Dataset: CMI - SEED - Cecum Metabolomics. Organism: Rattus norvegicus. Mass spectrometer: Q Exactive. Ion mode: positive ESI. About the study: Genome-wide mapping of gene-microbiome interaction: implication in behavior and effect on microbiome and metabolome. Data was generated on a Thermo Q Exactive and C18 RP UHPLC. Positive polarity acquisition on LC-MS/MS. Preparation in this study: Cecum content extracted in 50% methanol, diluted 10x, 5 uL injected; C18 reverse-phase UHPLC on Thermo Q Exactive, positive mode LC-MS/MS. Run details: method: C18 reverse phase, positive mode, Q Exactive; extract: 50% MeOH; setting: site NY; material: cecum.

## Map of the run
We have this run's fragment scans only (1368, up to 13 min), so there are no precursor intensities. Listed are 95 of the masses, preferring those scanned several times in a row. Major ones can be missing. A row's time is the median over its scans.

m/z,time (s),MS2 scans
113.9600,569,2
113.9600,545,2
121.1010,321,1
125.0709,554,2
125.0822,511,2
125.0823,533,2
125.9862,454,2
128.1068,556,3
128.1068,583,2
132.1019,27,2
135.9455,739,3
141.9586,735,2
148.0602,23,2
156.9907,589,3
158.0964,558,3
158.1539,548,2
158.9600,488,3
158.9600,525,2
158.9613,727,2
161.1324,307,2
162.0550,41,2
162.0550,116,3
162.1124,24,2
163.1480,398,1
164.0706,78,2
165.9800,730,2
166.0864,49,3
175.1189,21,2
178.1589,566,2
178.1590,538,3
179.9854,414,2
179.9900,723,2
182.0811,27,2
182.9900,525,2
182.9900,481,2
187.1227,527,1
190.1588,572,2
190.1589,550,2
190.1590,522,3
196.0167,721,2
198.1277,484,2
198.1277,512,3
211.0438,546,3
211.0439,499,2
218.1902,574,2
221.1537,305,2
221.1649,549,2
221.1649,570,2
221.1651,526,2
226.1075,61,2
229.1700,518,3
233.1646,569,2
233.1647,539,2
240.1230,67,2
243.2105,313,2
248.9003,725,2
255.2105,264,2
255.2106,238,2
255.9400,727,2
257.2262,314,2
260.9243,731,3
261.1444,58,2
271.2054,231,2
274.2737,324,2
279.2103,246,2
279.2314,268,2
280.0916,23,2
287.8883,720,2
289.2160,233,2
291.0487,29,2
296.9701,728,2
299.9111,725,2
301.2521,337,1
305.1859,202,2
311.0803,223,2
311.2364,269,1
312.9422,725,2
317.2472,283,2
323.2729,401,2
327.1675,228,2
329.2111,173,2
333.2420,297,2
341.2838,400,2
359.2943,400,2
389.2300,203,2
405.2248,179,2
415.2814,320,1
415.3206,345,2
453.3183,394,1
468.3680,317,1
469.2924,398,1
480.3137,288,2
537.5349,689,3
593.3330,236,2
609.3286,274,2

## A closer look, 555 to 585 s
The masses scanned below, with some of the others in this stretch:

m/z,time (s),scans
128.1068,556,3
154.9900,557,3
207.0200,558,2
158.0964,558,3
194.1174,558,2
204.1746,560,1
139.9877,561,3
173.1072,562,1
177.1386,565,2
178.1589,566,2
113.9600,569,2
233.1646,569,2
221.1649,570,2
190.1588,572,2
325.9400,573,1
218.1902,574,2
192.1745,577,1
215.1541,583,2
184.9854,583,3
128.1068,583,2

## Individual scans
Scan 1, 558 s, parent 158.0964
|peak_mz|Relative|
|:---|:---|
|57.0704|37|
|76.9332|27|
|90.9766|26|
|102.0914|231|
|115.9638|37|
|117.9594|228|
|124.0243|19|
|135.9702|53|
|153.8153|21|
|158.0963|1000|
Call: Reads as inorganic or metal-containing ion. This scan alone may not settle the call.

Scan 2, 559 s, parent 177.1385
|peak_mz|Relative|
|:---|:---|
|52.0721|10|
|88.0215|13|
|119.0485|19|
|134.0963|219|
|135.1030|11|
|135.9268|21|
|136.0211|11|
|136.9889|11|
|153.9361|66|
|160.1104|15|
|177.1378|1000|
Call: Best ion formula, uncertain: C11H17N2+.
Fragment ions: m/z 134.0963 C9H12N+; m/z 177.1378 C11H17N2+ precursor
Chance of each structure for C11H16N2 [M+H]+: 10% 1-(3-Methylphenyl)piperazine, Cc1cccc(N2CCNCC2)c1; 90% other

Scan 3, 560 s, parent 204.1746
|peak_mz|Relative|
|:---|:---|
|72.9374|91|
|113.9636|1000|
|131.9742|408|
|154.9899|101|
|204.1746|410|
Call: Best ion formula, uncertain: C14H22N+. Possibly formed in the source. Much of the strong signal is not assigned to this ion.

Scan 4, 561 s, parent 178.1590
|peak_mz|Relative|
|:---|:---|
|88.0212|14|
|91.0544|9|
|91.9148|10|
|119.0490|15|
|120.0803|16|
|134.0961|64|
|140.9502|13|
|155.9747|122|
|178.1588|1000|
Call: The ion is C12H20N+.

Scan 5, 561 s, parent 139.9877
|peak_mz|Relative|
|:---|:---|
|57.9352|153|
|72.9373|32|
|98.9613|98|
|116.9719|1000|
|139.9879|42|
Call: Reads as inorganic or metal-containing ion.

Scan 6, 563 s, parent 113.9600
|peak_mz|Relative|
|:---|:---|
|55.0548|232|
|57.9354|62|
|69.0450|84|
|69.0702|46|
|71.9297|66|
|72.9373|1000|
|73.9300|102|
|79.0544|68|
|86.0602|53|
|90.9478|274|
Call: Reads as inorganic or metal-containing ion.

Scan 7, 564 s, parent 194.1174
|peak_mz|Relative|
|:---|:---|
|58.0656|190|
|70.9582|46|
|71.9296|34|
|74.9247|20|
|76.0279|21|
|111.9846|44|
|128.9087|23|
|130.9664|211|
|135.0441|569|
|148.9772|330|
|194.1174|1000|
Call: C11H16NO2+; most likely C11H16NO2 as [M]+. No structure assigned.
Fragment ions: m/z 58.0656 C3H8N+; m/z 135.0441 C8H7O2+; m/z 194.1174 C11H16NO2+ precursor
Chance of each structure for C11H16NO2 [M]+: 42% (3-carboxyphenyl)methyl-trimethylazanium, C[N+](C)(C)Cc1cccc(C(=O)O)c1; 18% (4-carboxyphenyl)methyl-trimethylazanium, C[N+](C)(C)Cc1ccc(C(=O)O)cc1; 40% other

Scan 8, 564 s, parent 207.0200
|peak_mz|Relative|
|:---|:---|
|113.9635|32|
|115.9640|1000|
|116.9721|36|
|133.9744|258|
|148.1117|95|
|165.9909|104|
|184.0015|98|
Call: Reads as inorganic or metal-containing ion. This scan alone may not settle the call.

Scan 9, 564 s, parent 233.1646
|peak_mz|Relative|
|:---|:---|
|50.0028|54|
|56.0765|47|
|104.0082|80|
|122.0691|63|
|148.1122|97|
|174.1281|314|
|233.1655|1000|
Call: Best ion formula, uncertain: C14H21N2O+.
Fragment ions: m/z 50.0028 C3N+; m/z 148.1122 C10H14N+; m/z 174.1281 C12H16N+; m/z 233.1655 C14H21N2O+ precursor

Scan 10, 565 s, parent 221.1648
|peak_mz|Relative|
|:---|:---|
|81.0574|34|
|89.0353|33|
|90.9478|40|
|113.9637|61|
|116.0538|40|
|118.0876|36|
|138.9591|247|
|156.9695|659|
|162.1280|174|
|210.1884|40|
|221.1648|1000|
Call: Reads as inorganic or metal-containing ion.

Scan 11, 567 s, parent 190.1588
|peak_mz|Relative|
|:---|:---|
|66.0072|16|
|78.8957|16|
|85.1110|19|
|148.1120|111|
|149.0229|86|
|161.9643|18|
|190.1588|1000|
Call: Best ion formula, uncertain: C13H20N+.

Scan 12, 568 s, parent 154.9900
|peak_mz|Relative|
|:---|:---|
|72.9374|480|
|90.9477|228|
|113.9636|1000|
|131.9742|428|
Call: Reads as inorganic or metal-containing ion.

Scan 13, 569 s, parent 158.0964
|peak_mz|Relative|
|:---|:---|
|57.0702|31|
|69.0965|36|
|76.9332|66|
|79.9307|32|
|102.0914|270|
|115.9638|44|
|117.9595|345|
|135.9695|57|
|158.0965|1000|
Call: Reads as inorganic or metal-containing ion. This scan alone may not settle the call.

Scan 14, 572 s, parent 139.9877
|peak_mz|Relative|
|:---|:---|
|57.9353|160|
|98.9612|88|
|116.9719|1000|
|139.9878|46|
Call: Reads as inorganic or metal-containing ion.

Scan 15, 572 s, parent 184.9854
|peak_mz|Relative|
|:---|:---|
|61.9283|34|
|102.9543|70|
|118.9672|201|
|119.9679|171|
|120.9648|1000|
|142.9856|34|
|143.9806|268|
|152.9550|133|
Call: Reads as inorganic or metal-containing ion.

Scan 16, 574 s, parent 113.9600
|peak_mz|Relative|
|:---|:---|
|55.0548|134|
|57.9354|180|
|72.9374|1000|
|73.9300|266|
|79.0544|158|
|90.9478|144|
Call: Reads as inorganic or metal-containing ion.

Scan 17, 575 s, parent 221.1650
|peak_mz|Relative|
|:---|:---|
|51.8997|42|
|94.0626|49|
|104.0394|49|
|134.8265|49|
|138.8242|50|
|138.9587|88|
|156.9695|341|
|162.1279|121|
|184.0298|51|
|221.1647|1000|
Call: Best ion formula, uncertain: C13H21N2O+. This scan alone may not settle the call.

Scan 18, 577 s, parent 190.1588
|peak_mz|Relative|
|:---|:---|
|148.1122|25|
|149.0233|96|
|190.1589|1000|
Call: The ion is C13H20N+. This scan alone may not settle the call.

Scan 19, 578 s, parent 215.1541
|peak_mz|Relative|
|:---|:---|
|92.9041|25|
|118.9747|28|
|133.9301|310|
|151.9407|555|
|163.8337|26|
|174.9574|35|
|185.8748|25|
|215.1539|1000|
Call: Reads as inorganic or metal-containing ion.

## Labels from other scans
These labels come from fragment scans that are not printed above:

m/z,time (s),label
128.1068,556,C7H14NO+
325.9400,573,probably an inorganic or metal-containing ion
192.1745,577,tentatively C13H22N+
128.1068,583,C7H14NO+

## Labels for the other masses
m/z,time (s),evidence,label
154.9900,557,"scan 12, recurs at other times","probably an inorganic or metal-containing ion (perhaps background, or a peak's tail)"
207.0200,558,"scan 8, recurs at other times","probably an inorganic or metal-containing ion (perhaps background, or a peak's tail)"
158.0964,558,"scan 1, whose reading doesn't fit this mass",unlabelled
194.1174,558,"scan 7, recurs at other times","probably C11H16NO2 [M]+ (perhaps background, or a peak's tail)"
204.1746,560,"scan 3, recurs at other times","tentatively C14H22N+ (the spectrum may be mixed) (perhaps background, or a peak's tail)"
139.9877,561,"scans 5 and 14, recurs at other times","probably an inorganic or metal-containing ion (perhaps background, or a peak's tail)"
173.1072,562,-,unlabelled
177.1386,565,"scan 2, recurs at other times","tentatively C11H17N2+ (perhaps background, or a peak's tail)"
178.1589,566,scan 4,probably C12H20N+
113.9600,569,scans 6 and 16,probably an inorganic or metal-containing ion
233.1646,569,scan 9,tentatively C14H21N2O+
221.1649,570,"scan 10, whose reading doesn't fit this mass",unlabelled
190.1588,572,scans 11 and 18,tentatively C13H20N+
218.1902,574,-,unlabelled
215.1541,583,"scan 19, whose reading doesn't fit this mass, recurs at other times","unlabelled (perhaps background, or a peak's tail)"
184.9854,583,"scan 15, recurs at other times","probably an inorganic or metal-containing ion (perhaps background, or a peak's tail)"